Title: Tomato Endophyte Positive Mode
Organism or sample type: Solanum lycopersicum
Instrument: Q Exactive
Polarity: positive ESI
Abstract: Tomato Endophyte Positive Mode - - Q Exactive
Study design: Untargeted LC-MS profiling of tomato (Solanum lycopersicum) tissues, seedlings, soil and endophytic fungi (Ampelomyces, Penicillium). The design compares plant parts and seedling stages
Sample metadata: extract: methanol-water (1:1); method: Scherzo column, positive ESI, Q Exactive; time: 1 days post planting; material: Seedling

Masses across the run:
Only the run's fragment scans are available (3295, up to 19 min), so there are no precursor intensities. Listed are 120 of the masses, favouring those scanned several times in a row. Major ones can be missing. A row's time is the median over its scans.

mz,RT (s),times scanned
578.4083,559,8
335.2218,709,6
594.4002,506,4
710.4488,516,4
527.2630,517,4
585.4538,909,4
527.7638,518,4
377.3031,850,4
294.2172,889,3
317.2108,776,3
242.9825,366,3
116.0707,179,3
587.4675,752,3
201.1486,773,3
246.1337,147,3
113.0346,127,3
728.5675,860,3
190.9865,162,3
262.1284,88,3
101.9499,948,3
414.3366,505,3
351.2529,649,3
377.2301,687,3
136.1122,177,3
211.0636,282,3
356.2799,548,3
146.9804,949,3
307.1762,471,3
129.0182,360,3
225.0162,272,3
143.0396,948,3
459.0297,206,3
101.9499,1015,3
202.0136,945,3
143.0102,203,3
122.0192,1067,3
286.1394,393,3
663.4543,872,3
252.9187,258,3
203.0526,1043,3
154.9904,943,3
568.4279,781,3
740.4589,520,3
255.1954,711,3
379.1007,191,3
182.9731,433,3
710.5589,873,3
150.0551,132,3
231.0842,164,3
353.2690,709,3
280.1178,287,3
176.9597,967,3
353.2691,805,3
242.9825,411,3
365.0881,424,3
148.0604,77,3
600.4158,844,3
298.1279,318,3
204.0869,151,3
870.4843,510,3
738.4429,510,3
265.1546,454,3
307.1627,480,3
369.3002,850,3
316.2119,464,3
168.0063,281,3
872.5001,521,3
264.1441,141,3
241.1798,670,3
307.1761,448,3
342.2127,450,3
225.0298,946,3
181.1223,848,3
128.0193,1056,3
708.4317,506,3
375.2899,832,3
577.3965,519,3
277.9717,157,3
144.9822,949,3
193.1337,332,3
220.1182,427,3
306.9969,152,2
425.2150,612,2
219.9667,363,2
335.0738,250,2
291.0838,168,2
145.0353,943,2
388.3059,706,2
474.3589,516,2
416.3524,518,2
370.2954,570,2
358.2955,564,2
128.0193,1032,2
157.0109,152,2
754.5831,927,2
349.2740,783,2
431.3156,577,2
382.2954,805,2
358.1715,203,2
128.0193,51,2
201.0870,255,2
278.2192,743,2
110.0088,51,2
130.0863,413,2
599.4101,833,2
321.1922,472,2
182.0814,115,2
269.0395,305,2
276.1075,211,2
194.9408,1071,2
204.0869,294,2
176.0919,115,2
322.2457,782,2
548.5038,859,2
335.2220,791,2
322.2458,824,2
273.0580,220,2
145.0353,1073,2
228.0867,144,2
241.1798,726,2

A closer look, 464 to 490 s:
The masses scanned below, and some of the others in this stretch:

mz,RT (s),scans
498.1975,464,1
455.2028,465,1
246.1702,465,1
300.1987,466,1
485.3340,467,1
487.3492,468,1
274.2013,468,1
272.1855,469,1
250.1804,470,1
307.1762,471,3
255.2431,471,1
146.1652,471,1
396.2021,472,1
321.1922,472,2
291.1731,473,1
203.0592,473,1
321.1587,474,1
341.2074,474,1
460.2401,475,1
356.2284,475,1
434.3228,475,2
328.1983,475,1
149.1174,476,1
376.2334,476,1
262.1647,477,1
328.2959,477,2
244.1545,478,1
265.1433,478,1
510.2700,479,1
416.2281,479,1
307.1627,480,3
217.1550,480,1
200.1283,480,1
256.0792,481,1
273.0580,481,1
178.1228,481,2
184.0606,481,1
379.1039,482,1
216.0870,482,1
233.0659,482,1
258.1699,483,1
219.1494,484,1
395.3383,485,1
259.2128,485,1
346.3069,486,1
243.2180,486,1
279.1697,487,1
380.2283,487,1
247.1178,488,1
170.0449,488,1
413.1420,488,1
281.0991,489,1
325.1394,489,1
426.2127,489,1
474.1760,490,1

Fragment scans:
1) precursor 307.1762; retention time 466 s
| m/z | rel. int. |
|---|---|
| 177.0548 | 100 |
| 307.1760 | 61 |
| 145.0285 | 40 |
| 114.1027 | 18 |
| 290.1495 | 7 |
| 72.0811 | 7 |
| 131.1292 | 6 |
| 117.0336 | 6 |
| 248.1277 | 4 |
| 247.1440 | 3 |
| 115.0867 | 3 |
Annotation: [M+H]+ of Feruloyl agmatine (C15H22N4O3); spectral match. COc1cc(C=CC(=O)NCCCCN=C(N)N)ccc1O. Compound class: Cinnamic acids and derivatives.
Peak formulas, by exact mass:
- 307.1760: C15H23N4O3+ (precursor)
- 177.0548: C10H9O3+ feruloyl acylium
- 145.0285: C9H5O2+ (loss of C6H18N4O)
- 131.1292: C5H15N4+ (loss of C10H8O3)
- 114.1027: C5H12N3+ (loss of C10H11NO3)
- 72.0811: C4H10N+

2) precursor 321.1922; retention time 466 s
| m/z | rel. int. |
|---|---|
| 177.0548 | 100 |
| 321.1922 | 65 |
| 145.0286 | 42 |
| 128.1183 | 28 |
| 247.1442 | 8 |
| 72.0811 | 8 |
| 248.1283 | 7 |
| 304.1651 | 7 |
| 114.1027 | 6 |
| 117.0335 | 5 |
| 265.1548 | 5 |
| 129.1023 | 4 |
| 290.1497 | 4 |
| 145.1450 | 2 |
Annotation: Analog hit: Feruloyl agmatine | COc1cc(C=CC(=O)NCCCCN=C(N)N)ccc1O | [M+H]+ | delta +14.0157 | +CH2. (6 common, 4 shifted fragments) That gives C16H24N4O3 ([M+H]+). Treat the relationship as a lead only.
Peak formulas, by exact mass:
- 321.1922: C16H25N4O3+ (precursor)
- 304.1651: C16H22N3O3+ (loss of NH3)
- 290.1497: C15H20N3O3+ (loss of CH5N)
- 248.1283: C14H18NO3+ (loss of C2H7N3)
- 247.1442: C14H19N2O2+ (loss of C2H6N2O)
- 177.0548: C10H9O3+ (loss of C6H16N4)
- 145.1450: C6H17N4+ (loss of C10H8O3)
- 145.0286: C9H5O2+ (loss of C7H20N4O)
- 129.1023: C6H13N2O+ (loss of C10H12N2O2)
- 128.1183: C6H14N3+ (loss of C10H11NO3)
- 117.0335: C8H5O+
- 114.1027: C5H12N3+

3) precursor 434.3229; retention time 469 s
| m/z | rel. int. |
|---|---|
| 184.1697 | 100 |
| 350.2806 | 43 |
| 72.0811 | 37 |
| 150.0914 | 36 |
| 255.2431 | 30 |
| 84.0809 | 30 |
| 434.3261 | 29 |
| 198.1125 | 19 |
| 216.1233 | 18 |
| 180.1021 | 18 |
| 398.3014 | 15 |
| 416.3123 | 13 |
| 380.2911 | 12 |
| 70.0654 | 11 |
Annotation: C21H44N3O6+; most likely C21H43N3O6 as [M+H]+. No structure assigned. This scan alone may not settle the call. Estimated probability 0.73.
Peak formulas, by exact mass:
- 434.3261: C21H44N3O6+ (precursor)
- 416.3123: C21H42N3O5+ (loss of H2O)
- 398.3014: C21H40N3O4+ (loss of 2 H2O)
- 380.2911: C21H38N3O3+ (loss of 3 H2O)
- 350.2806: C20H36N3O2+
- 255.2431: C15H31N2O+ (loss of C6H13NO5)
- 216.1233: C10H18NO4+
- 198.1125: C10H16NO3+
- 184.1697: C11H22NO+
- 180.1021: C10H14NO2+
- 150.0914: C9H12NO+
- 84.0809: C5H10N+
- 72.0811: C4H10N+
- 70.0654: C4H8N+

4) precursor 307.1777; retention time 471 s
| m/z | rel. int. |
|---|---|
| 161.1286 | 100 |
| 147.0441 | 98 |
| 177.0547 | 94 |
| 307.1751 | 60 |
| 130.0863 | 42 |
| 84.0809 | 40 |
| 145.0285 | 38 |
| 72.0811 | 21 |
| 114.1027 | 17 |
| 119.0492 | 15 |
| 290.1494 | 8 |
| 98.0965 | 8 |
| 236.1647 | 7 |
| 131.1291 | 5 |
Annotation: Tentatively Feruloyl agmatine, COc1cc(C=CC(=O)NCCCCNC(=N)N)ccc1O (C15H22N4O3, [M+H]+). Estimated probability 0.67.
Peak formulas, by exact mass:
- 307.1751: C15H23N4O3+ (precursor)
- 290.1494: C15H20N3O3+ (loss of NH3)
- 236.1647: C14H22NO2+ (loss of CHN3O)
- 177.0547: C10H9O3+ (loss of C5H14N4)
- 161.1286: C7H17N2O2+ (loss of C8H6N2O)
- 147.0441: C9H7O2+ (loss of C6H16N4O)
- 145.0285: C9H5O2+ (loss of C6H18N4O)
- 131.1291: C5H15N4+ (loss of C10H8O3)
- 130.0863: C6H12NO2+ (loss of C9H11N3O)
- 119.0492: C8H7O+ (loss of C7H16N4O2)
- 114.1027: C5H12N3+ (loss of C10H11NO3)
- 98.0965: C6H12N+
- 84.0809: C5H10N+
- 72.0811: C4H10N+
Possible structures for C15H22N4O3 [M+H]+ (probability):
- 67% Feruloyl agmatine, COc1cc(C=CC(=O)NCCCCNC(=N)N)ccc1O
- 6% COc1cc(C=CC(=O)NC(N)=NCCCCN)ccc1O
- 27% none of these

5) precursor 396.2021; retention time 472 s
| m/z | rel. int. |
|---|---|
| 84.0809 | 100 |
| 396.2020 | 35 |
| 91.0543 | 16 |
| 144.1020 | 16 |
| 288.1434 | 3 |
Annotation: Ion formula probably C20H30NO7+. Estimated probability 0.72.
Peak formulas, by exact mass:
- 396.2020: C20H30NO7+ (precursor)
- 144.1020: C7H14NO2+
- 91.0543: C7H7+
- 84.0809: C5H10N+

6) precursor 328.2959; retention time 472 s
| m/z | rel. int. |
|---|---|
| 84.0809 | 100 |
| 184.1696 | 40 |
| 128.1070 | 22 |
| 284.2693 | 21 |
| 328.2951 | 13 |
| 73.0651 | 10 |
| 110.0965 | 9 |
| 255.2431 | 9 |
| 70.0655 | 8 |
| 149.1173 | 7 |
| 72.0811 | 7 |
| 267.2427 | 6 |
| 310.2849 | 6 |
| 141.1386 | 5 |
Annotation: C18H38N3O2+; most likely C18H37N3O2 as [M+H]+. No structure assigned. Estimated probability 0.90.
Peak formulas, by exact mass:
- 328.2951: C18H38N3O2+ (precursor)
- 310.2849: C18H36N3O+ (loss of H2O)
- 284.2693: C16H34N3O+ (loss of C2H4O)
- 267.2427: C16H31N2O+ (loss of C2H7NO)
- 255.2431: C15H31N2O+ (loss of C3H7NO)
- 184.1696: C11H22NO+ (loss of C7H16N2O)
- 141.1386: C8H17N2+ (loss of C10H21NO2)
- 128.1070: C7H14NO+
- 110.0965: C7H12N+
- 84.0809: C5H10N+
- 73.0651: C4H9O+
- 72.0811: C4H10N+
- 70.0655: C4H8N+

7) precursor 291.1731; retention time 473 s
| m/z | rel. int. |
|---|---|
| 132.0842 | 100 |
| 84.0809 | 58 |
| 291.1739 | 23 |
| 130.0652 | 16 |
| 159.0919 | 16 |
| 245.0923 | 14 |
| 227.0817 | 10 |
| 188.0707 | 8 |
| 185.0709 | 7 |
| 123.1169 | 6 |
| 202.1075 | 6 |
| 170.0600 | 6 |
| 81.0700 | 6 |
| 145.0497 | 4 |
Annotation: C13H27N2O3S+; most likely C13H26N2O3S as [M+H]+. No structure assigned. Estimated probability 0.89. Likely class: Carboxylic acids and derivatives. This scan alone may not settle the call.
Peak formulas, by exact mass:
- 291.1739: C13H27N2O3S+ (precursor)
- 159.0919: C10H11N2+
- 132.0842: C6H14NS+ (loss of C7H13NO3)
- 130.0652: C9H8N+
- 123.1169: C9H15+ (loss of C4H12N2O3S)
- 84.0809: C5H10N+
- 81.0700: C6H9+

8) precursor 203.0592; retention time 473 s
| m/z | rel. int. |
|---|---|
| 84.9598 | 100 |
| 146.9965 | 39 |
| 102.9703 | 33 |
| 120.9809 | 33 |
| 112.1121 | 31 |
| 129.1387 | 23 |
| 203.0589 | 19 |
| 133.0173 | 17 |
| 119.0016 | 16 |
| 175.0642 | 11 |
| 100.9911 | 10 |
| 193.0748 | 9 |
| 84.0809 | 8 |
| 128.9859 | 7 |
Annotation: Likely calcium adduct ion: CaC7H15O4+. Estimated probability 0.83.

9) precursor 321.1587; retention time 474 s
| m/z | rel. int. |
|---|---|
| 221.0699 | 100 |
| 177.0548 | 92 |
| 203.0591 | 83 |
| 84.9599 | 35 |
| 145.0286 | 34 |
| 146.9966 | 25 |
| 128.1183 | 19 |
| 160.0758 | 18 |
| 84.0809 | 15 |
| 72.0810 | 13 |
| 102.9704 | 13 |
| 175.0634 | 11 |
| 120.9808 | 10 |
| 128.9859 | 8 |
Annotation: By mass alone: 128.1183 C6H14N3+, 84.0809 C5H10N+, 72.0810 C4H10N+. No formula scored well. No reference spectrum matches.

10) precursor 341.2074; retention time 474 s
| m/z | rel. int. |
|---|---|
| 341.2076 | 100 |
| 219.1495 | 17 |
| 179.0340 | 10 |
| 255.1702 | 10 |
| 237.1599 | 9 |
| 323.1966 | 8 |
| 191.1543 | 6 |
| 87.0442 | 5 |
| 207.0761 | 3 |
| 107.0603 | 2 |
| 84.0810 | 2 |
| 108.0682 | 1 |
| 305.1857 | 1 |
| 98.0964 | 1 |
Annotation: C17H29N2O5+; most likely C17H28N2O5 as [M+H]+. No structure assigned. Estimated probability 0.74.
Peak formulas, by exact mass:
- 341.2076: C17H29N2O5+ (precursor)
- 323.1966: C17H27N2O4+ (loss of H2O)
- 305.1857: C17H25N2O3+ (loss of 2 H2O)
- 255.1702: C13H23N2O3+ (loss of C4H6O2)
- 237.1599: C13H21N2O2+ (loss of C4H8O3)
- 219.1495: C13H19N2O+ (loss of C4H10O4)
- 191.1543: C12H19N2+ (loss of C5H10O5)
- 179.0340: C9H7O4+
- 107.0603: C6H7N2+
- 98.0964: C6H12N+
- 87.0442: C4H7O2+
- 84.0810: C5H10N+
Possible structures for C17H28N2O5 [M+H]+ (probability):
- 11% CCNCC(O)COc1ccc(NC(=O)CC(C)O)cc1C(C)O (in silico)
- 89% none of these

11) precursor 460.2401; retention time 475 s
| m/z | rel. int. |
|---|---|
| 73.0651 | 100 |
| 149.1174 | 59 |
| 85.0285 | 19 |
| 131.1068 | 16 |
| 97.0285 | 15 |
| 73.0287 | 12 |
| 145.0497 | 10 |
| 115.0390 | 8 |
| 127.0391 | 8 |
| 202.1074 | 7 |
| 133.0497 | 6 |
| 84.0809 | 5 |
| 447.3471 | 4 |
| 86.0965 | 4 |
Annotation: Ion formula probably C18H38NO12+. Estimated probability 0.59.
Peak formulas, by exact mass:
- 202.1074: C9H16NO4+
- 149.1174: C7H17O3+
- 145.0497: C6H9O4+
- 133.0497: C5H9O4+
- 131.1068: C7H15O2+
- 127.0391: C6H7O3+
- 115.0390: C5H7O3+
- 97.0285: C5H5O2+
- 85.0285: C4H5O2+
- 73.0651: C4H9O+
- 73.0287: C3H5O2+

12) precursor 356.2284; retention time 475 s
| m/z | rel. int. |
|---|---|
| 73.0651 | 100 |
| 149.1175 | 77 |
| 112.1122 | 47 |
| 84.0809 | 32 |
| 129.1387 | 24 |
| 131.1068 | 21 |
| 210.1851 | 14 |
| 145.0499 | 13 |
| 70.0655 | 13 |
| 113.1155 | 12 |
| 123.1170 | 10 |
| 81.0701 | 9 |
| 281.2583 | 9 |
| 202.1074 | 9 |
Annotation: By mass alone: 149.1175 C7H17O3+, 131.1068 C7H15O2+, 129.1387 C7H17N2+, 123.1170 C9H15+, 112.1122 C7H14N+, 84.0809 C5H10N+, 81.0701 C6H9+, 73.0651 C4H9O+, 70.0655 C4H8N+. Possible markers: 84.0809 (lysine or pipecolate immonium). Formula candidates: C15H34NO8+, score 0.38; C16H30N5O4+, score 0.08. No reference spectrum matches.

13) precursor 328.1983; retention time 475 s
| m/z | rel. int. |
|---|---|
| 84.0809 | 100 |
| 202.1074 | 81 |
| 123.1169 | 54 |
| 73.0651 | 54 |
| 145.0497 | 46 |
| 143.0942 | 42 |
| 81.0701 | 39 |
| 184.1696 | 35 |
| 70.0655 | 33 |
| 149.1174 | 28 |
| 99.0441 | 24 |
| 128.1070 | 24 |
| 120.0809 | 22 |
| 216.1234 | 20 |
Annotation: Ion formula probably C14H26N5O4+. The call may need more than this one scan. Estimated probability 0.57.
Peak formulas, by exact mass:
- 216.1234: C10H18NO4+ (loss of C4H8N4)
- 202.1074: C9H16NO4+ (loss of C5H10N4)
- 184.1696: C11H22NO+ (loss of C3H4N4O3)
- 149.1174: C7H17O3+ (loss of C7H9N5O)
- 145.0497: C6H9O4+ (loss of C8H17N5)
- 128.1070: C7H14NO+
- 123.1169: C9H15+
- 120.0809: C8H10N+
- 99.0441: C5H7O2+
- 84.0809: C5H10N+
- 81.0701: C6H9+
- 73.0651: C4H9O+
- 70.0655: C4H8N+

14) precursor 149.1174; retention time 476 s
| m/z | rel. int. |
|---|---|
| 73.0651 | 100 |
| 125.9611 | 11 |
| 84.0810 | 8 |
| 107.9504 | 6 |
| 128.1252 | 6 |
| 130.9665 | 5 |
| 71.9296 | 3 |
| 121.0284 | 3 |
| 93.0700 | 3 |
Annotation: C7H17O3+; most likely C7H16O3 as [M+H]+. No structure assigned. Estimated probability 0.94. Likely class: Organooxygen compounds.
Peak formulas, by exact mass:
- 73.0651: C4H9O+ (loss of C3H8O2)

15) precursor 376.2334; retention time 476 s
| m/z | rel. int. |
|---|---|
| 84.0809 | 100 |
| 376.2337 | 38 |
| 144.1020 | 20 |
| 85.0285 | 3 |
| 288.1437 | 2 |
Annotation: Ion formula probably C18H34NO7+. Estimated probability 0.56.
Peak formulas, by exact mass:
- 376.2337: C18H34NO7+ (precursor)
- 144.1020: C7H14NO2+
- 84.0809: C5H10N+

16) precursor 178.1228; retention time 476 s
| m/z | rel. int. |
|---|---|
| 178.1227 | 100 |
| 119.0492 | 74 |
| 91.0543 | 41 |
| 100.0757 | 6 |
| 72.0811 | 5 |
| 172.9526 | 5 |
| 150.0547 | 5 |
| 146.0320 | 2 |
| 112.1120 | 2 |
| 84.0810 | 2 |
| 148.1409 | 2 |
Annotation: The ion is C11H16NO+. Estimated probability 1.00.
Peak formulas, by exact mass:
- 178.1227: C11H16NO+ (precursor)
- 119.0492: C8H7O+ (loss of C3H9N)
- 100.0757: C5H10NO+ (loss of C6H6)
- 91.0543: C7H7+ (loss of C4H9NO)
- 72.0811: C4H10N+ (loss of C7H6O)
Possible structures for C11H16NO [M]+ (probability):
- 12% [(E)-2-(4-hydroxyphenyl)ethenyl]-trimethylazanium, C[N+](C)(C)C=Cc1ccc(O)cc1
- 10% trimethyl(phenacyl)azanium, C[N+](C)(C)CC(=O)c1ccccc1
- 6% trimethyl-(4-methylbenzoyl)azanium, Cc1ccc(C(=O)[N+](C)(C)C)cc1
- 5% (2-formylphenyl)methyl-trimethylazanium, C[N+](C)(C)Cc1ccccc1C=O
- 67% none of these

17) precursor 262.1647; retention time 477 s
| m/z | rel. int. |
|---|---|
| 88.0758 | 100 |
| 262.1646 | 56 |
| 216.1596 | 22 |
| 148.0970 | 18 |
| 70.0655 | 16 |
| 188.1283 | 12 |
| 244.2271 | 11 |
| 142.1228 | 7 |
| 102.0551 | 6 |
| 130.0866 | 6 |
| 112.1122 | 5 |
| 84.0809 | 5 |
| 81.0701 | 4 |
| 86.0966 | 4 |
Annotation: C12H24NO5+; most likely C12H23NO5 as [M+H]+. No structure assigned. Estimated probability 0.83.
Peak formulas, by exact mass:
- 262.1646: C12H24NO5+ (precursor)
- 216.1596: C11H22NO3+ (loss of CH2O2)
- 188.1283: C9H18NO3+ (loss of C3H6O2)
- 148.0970: C6H14NO3+ (loss of C6H10O2)
- 142.1228: C8H16NO+ (loss of C4H8O4)
- 130.0866: C6H12NO2+ (loss of C6H12O3)
- 112.1122: C7H14N+ (loss of C5H10O5)
- 102.0551: C4H8NO2+ (loss of C8H16O3)
- 88.0758: C4H10NO+ (loss of C8H14O4)
- 84.0809: C5H10N+ (loss of C7H14O5)
- 81.0701: C6H9+ (loss of C6H15NO5)
- 70.0655: C4H8N+ (loss of C8H16O5)

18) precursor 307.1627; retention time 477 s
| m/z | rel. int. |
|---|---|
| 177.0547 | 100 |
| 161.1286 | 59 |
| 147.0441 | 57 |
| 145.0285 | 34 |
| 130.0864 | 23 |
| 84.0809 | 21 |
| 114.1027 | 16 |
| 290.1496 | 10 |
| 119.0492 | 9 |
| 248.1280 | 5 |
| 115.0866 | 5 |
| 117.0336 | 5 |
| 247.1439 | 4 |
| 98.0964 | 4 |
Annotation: Ion formula probably C14H24N2NaO4+. Another ion of the same compound would help confirm this. Estimated probability 0.84.
Peak formulas, by exact mass:
- 248.1280: C14H18NO3+
- 247.1439: C14H19N2O2+
- 161.1286: C7H17N2O2+ (loss of C7H7NaO2)
- 147.0441: C9H7O2+
- 145.0285: C9H5O2+
- 130.0864: C6H12NO2+ (loss of C8H12NNaO2)
- 119.0492: C8H7O+
- 117.0336: C8H5O+
- 115.0866: C5H11N2O+ (loss of C9H13NaO3)
- 84.0809: C5H10N+

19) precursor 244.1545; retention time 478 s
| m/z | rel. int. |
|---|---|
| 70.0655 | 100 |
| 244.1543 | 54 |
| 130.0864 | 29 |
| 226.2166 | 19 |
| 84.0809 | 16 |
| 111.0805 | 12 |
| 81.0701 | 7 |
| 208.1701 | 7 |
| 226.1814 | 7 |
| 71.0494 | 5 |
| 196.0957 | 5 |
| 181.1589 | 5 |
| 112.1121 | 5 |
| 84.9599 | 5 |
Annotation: Appears at about the same time as scan 17, and together they fit one molecule, C12H23NO5, as [M+H]+ there and [M+H-H2O]+ here. So this ion is probably C12H22NO4+.
Peak formulas, by exact mass:
- 244.1543: C12H22NO4+ (precursor)
- 130.0864: C6H12NO2+ (loss of C6H10O2)
- 112.1121: C7H14N+ (loss of C5H8O4)
- 111.0805: C7H11O+ (loss of C5H11NO3)
- 84.0809: C5H10N+ (loss of C7H12O4)
- 81.0701: C6H9+ (loss of C6H13NO4)
- 71.0494: C4H7O+ (loss of C8H15NO3)
- 70.0655: C4H8N+ (loss of C8H14O4)

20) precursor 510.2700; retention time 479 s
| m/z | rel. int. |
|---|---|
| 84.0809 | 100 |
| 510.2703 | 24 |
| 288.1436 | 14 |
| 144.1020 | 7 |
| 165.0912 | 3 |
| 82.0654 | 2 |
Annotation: Ion formula probably C26H40NO9+. Another ion of the same compound would help confirm this. Estimated probability 0.69.
Peak formulas, by exact mass:
- 510.2703: C26H40NO9+ (precursor)
- 288.1436: C13H22NO6+
- 144.1020: C7H14NO2+
- 84.0809: C5H10N+

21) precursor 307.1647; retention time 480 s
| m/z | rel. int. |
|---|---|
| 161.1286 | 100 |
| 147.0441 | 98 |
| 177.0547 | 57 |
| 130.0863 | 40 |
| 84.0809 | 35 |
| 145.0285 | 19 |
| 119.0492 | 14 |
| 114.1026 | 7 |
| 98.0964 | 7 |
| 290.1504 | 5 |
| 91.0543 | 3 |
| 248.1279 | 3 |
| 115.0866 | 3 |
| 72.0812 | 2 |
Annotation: C16H23N2O4+; most likely C16H22N2O4 as [M+H]+. No structure assigned. This scan alone may not settle the call. Estimated probability 0.85.
Peak formulas, by exact mass:
- 177.0547: C10H9O3+ (loss of C6H14N2O)
- 161.1286: C7H17N2O2+ (loss of C9H6O2)
- 147.0441: C9H7O2+ (loss of C7H16N2O2)
- 145.0285: C9H5O2+ (loss of C7H18N2O2)
- 130.0863: C6H12NO2+ (loss of C10H11NO2)
- 119.0492: C8H7O+ (loss of C8H16N2O3)
- 98.0964: C6H12N+
- 84.0809: C5H10N+

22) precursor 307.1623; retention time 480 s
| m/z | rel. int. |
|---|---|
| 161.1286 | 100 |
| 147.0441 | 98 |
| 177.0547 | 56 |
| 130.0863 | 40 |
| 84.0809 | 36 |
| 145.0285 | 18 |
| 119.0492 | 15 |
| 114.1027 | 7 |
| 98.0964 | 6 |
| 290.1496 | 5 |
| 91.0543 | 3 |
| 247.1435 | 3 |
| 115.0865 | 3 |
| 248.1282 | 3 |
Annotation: Ion formula probably C14H24N2NaO4+. Another ion of the same compound would help confirm this. Estimated probability 0.65.
Peak formulas, by exact mass:
- 161.1286: C7H17N2O2+ (loss of C7H7NaO2)
- 147.0441: C9H7O2+
- 145.0285: C9H5O2+
- 130.0863: C6H12NO2+ (loss of C8H12NNaO2)
- 119.0492: C8H7O+
- 98.0964: C6H12N+
- 84.0809: C5H10N+

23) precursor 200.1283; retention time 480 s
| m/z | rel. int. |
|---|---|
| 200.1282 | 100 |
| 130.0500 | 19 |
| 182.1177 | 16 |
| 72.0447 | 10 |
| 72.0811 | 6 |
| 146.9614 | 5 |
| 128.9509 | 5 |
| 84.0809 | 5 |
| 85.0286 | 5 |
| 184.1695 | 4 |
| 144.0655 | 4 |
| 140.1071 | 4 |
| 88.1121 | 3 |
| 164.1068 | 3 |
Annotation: The ion is C10H18NO3+. Estimated probability 0.99.
Peak formulas, by exact mass:
- 200.1282: C10H18NO3+ (precursor)
- 182.1177: C10H16NO2+ (loss of H2O)
- 164.1068: C10H14NO+ (loss of 2 H2O)
- 144.0655: C6H10NO3+ (loss of C4H8)
- 140.1071: C8H14NO+ (loss of C2H4O2)
- 130.0500: C5H8NO3+ (loss of C5H10)
- 88.1121: C5H14N+ (loss of C5H4O3)
- 85.0286: C4H5O2+ (loss of C6H13NO)
- 84.0809: C5H10N+ (loss of C5H8O3)
- 72.0811: C4H10N+ (loss of C6H8O3)
- 72.0447: C3H6NO+ (loss of C7H12O2)

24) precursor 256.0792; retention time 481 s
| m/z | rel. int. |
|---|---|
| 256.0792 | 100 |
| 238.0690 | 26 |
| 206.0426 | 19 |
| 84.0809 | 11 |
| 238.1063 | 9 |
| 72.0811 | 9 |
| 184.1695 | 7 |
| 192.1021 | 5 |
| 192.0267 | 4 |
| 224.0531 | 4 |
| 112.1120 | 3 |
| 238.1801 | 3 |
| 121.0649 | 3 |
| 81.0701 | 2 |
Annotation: C9H15NNaO6+; most likely C9H15NO6 as [M+Na]+. No structure assigned. Estimated probability 0.91.
Peak formulas, by exact mass:
- 256.0792: C9H15NNaO6+ (precursor)
- 238.0690: C9H13NNaO5+ (loss of H2O)
- 224.0531: C8H11NNaO5+ (loss of CH4O)
- 121.0649: C8H9O+
- 84.0809: C5H10N+ (loss of C4H5NaO6)
- 81.0701: C6H9+ (loss of C3H6NNaO6)
- 72.0811: C4H10N+ (loss of C5H5NaO6)

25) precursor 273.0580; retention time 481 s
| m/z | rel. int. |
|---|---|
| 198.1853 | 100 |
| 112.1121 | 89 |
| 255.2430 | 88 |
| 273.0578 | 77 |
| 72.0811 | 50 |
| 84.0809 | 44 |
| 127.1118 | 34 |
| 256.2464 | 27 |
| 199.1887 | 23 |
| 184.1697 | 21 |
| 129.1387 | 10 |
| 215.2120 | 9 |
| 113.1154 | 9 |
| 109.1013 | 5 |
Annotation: By mass alone: 72.0811 C4H10N+. No formula scored well. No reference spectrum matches.

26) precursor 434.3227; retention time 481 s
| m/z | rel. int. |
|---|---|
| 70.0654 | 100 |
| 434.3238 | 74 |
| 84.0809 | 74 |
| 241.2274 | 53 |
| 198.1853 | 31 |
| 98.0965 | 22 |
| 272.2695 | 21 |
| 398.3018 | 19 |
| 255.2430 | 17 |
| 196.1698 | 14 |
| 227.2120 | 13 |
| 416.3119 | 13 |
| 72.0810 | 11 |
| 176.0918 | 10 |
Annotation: C21H44N3O6+; most likely C21H43N3O6 as [M+H]+. No structure assigned. Estimated probability 0.91.
Peak formulas, by exact mass:
- 434.3238: C21H44N3O6+ (precursor)
- 416.3119: C21H42N3O5+ (loss of H2O)
- 398.3018: C21H40N3O4+ (loss of 2 H2O)
- 272.2695: C15H34N3O+ (loss of C6H10O5)
- 255.2430: C15H31N2O+ (loss of C6H13NO5)
- 241.2274: C14H29N2O+ (loss of C7H15NO5)
- 227.2120: C13H27N2O+
- 198.1853: C12H24NO+
- 196.1698: C12H22NO+
- 176.0918: C7H14NO4+
- 98.0965: C6H12N+
- 84.0809: C5H10N+
- 72.0810: C4H10N+
- 70.0654: C4H8N+

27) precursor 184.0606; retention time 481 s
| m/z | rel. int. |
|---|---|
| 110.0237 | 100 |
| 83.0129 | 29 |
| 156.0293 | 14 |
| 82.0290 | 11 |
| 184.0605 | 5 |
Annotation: The ion is C8H10NO4+. Estimated probability 0.99.
Peak formulas, by exact mass:
- 184.0605: C8H10NO4+ (precursor)
- 156.0293: C6H6NO4+ (loss of C2H4)
- 110.0237: C5H4NO2+ (loss of C3H6O2)
- 83.0129: C4H3O2+ (loss of C4H7NO2)
- 82.0290: C4H4NO+ (loss of C4H6O3)

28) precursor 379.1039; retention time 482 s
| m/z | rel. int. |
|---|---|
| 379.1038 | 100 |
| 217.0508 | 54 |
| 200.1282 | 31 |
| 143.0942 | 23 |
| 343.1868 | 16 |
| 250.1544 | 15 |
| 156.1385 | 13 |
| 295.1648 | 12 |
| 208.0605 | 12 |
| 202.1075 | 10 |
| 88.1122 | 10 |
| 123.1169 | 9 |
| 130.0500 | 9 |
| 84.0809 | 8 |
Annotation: Mass differences fit C6H10O5 to 217.0508. By mass alone: 156.1385 C9H18NO+, 130.0500 C5H8NO3+, 123.1169 C9H15+, 88.1122 C5H14N+, 84.0809 C5H10N+. Possible markers: 84.0809 (lysine or pipecolate immonium). No formula scored well. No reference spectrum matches.

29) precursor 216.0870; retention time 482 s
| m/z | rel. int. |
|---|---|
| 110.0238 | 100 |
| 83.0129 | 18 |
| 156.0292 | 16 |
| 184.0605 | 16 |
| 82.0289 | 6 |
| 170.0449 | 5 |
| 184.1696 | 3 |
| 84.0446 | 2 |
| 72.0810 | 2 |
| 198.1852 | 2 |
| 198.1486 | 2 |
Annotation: C9H14NO5+; most likely C9H13NO5 as [M+H]+. No structure assigned. Estimated probability 0.84.
Peak formulas, by exact mass:
- 184.0605: C8H10NO4+ (loss of CH4O)
- 170.0449: C7H8NO4+ (loss of C2H6O)
- 156.0292: C6H6NO4+ (loss of C3H8O)
- 110.0238: C5H4NO2+ (loss of C4H10O3)
- 83.0129: C4H3O2+ (loss of C5H11NO3)
- 82.0289: C4H4NO+ (loss of C5H10O4)

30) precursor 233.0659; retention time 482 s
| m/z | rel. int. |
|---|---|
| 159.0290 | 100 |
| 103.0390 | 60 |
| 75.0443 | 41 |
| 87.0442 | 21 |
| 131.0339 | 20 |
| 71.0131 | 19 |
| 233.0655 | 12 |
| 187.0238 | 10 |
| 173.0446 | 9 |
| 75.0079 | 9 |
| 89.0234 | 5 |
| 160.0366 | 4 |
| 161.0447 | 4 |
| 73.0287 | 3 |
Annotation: The ion is C9H13O7+. Estimated probability 0.95.
Peak formulas, by exact mass:
- 233.0655: C9H13O7+ (precursor)
- 187.0238: C7H7O6+ (loss of C2H6O)
- 173.0446: C7H9O5+ (loss of C2H4O2)
- 159.0290: C6H7O5+ (loss of C3H6O2)
- 131.0339: C5H7O4+ (loss of C4H6O3)
- 103.0390: C4H7O3+ (loss of C5H6O4)
- 89.0234: C3H5O3+ (loss of C6H8O4)
- 87.0442: C4H7O2+ (loss of C5H6O5)
- 75.0443: C3H7O2+ (loss of C6H6O5)
- 75.0079: C2H3O3+ (loss of C7H10O4)
- 71.0131: C3H3O2+ (loss of C6H10O5)

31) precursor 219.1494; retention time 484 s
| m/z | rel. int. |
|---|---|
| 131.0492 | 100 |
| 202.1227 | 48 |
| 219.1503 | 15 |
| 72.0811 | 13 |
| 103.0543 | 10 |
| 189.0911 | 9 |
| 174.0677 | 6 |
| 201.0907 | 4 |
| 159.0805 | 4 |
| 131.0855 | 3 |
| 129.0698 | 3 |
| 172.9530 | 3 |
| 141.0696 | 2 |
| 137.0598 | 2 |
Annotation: Tentatively Cinnamoyl putrescin, NCCCCNC(=O)C=Cc1ccccc1 (C13H18N2O, [M+H]+). Estimated probability 0.65. Likely class: Cinnamic acids and derivatives.
Peak formulas, by exact mass:
- 219.1503: C13H19N2O+ (precursor)
- 202.1227: C13H16NO+ (loss of NH3)
- 131.0492: C9H7O+ (loss of C4H12N2)
- 103.0543: C8H7+ (loss of C5H12N2O)
- 72.0811: C4H10N+ (loss of C9H9NO)
Possible structures for C13H18N2O [M+H]+ (probability):
- 65% Cinnamoyl putrescin, NCCCCNC(=O)C=Cc1ccccc1
- 35% none of these

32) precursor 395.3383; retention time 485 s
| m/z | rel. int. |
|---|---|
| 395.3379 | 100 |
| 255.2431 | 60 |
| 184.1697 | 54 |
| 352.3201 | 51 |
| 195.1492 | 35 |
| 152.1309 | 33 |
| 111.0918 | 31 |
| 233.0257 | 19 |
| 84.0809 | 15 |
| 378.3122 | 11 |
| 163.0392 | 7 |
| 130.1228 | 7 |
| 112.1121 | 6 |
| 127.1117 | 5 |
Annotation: C22H43N4O2+; most likely C22H42N4O2 as [M+H]+. No structure assigned. Estimated probability 0.82.
Peak formulas, by exact mass:
- 395.3379: C22H43N4O2+ (precursor)
- 378.3122: C22H40N3O2+ (loss of NH3)
- 255.2431: C15H31N2O+ (loss of C7H12N2O)
- 195.1492: C11H19N2O+
- 184.1697: C11H22NO+
- 130.1228: C7H16NO+
- 127.1117: C8H15O+
- 112.1121: C7H14N+
- 111.0918: C6H11N2+
- 84.0809: C5H10N+

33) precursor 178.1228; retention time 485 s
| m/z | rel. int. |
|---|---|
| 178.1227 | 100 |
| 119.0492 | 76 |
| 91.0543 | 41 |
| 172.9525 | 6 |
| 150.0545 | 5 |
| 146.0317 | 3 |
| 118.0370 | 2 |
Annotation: The ion is C11H16NO+. Estimated probability 1.00.
Peak formulas, by exact mass:
- 178.1227: C11H16NO+ (precursor)
- 119.0492: C8H7O+ (loss of C3H9N)
- 91.0543: C7H7+ (loss of C4H9NO)
Possible structures for C11H16NO [M]+ (probability):
- 12% [(E)-2-(4-hydroxyphenyl)ethenyl]-trimethylazanium, C[N+](C)(C)C=Cc1ccc(O)cc1
- 10% trimethyl(phenacyl)azanium, C[N+](C)(C)CC(=O)c1ccccc1
- 6% trimethyl-(4-methylbenzoyl)azanium, Cc1ccc(C(=O)[N+](C)(C)C)cc1
- 5% (2-formylphenyl)methyl-trimethylazanium, C[N+](C)(C)Cc1ccccc1C=O
- 67% none of these

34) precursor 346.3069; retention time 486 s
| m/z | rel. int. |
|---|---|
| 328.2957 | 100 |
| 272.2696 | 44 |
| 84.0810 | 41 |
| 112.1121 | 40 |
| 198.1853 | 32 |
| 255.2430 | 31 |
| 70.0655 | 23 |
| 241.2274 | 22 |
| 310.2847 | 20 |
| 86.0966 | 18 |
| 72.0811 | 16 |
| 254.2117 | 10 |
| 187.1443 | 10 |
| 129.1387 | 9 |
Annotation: Ion formula probably C18H40N3O3+. Another ion of the same compound would help confirm this. Estimated probability 0.78.
Peak formulas, by exact mass:
- 328.2957: C18H38N3O2+ (loss of H2O)
- 310.2847: C18H36N3O+ (loss of 2 H2O)
- 272.2696: C15H34N3O+ (loss of C3H6O2)
- 255.2430: C15H31N2O+ (loss of C3H9NO2)
- 254.2117: C15H28NO2+
- 241.2274: C14H29N2O+ (loss of C4H11NO2)
- 198.1853: C12H24NO+ (loss of C6H16N2O2)
- 187.1443: C9H19N2O2+ (loss of C9H21NO)
- 129.1387: C7H17N2+
- 112.1121: C7H14N+
- 86.0966: C5H12N+
- 84.0810: C5H10N+
- 72.0811: C4H10N+
- 70.0655: C4H8N+

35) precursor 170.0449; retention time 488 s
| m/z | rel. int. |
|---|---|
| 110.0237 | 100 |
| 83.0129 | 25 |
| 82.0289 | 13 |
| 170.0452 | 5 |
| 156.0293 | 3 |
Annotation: The ion is C7H8NO4+. Estimated probability 1.00.
Peak formulas, by exact mass:
- 170.0452: C7H8NO4+ (precursor)
- 110.0237: C5H4NO2+ (loss of C2H4O2)
- 83.0129: C4H3O2+ (loss of C3H5NO2)
- 82.0289: C4H4NO+ (loss of C3H4O3)

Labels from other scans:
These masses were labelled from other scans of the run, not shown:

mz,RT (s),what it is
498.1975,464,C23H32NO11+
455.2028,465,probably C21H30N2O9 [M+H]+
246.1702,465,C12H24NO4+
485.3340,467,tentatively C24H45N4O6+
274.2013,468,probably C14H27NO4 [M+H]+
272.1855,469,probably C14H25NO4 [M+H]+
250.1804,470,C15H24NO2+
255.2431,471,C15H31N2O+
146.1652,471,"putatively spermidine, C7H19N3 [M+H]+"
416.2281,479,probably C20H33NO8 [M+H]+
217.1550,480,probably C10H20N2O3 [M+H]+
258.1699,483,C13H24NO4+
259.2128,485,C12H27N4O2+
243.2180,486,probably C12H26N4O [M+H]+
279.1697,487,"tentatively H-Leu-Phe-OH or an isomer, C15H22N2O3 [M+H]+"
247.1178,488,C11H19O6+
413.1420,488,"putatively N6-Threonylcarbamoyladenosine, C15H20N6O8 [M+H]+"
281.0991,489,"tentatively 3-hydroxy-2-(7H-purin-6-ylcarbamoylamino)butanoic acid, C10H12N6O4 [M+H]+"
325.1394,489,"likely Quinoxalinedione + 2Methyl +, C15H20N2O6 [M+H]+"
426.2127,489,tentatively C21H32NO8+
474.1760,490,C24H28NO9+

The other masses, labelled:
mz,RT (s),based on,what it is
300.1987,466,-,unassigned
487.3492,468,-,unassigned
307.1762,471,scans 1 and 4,"putatively Feruloyl agmatine, C15H22N4O3 [M+H]+"
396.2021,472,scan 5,tentatively C20H30NO7+
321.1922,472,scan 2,probably C16H24N4O3 [M+H]+
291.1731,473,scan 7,probably C13H26N2O3S [M+H]+
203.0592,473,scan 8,probably a calcium adduct ion
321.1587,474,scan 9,unassigned
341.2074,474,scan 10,probably C17H28N2O5 [M+H]+
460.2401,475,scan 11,tentatively C18H38NO12+
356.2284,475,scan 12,unassigned
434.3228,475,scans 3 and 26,probably C21H43N3O6 [M+H]+
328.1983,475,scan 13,tentatively C14H26N5O4+
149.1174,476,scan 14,probably C7H16O3 [M+H]+
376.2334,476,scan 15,tentatively C18H34NO7+
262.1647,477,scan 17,probably C12H23NO5 [M+H]+
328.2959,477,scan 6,probably C18H37N3O2 [M+H]+
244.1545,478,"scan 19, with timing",probably [M+H-H2O]+ of the molecule that gives 262.1647 (C12H23NO5)
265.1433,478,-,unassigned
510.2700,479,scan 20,tentatively C26H40NO9+
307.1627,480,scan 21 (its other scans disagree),probably C16H22N2O4 [M+H]+
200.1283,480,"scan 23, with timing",probably [M+H-NH3]+ of the molecule that gives 217.1550 (C10H20N2O3)
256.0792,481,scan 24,probably C9H15NO6 [M+Na]+
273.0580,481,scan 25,unassigned
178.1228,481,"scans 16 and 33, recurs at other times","C11H16NO+ (perhaps background, or a peak's tail)"
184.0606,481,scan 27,C8H10NO4+
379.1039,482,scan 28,unassigned
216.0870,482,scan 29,probably C9H13NO5 [M+H]+
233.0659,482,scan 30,C9H13O7+
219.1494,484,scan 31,"tentatively Cinnamoyl putrescin, C13H18N2O [M+H]+"
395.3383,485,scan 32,probably C22H42N4O2 [M+H]+
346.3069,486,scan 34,tentatively C18H40N3O3+
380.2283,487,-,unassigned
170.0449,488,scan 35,C7H8NO4+

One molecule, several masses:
- At 477 s, 2 masses probably come from one molecule, C12H23NO5: 262.1647 [M+H]+ and 244.1545 [M+H-H2O]+.
- At 480 s, 2 masses probably come from one molecule, C10H20N2O3: 217.1550 [M+H]+ and 200.1283 [M+H-NH3]+.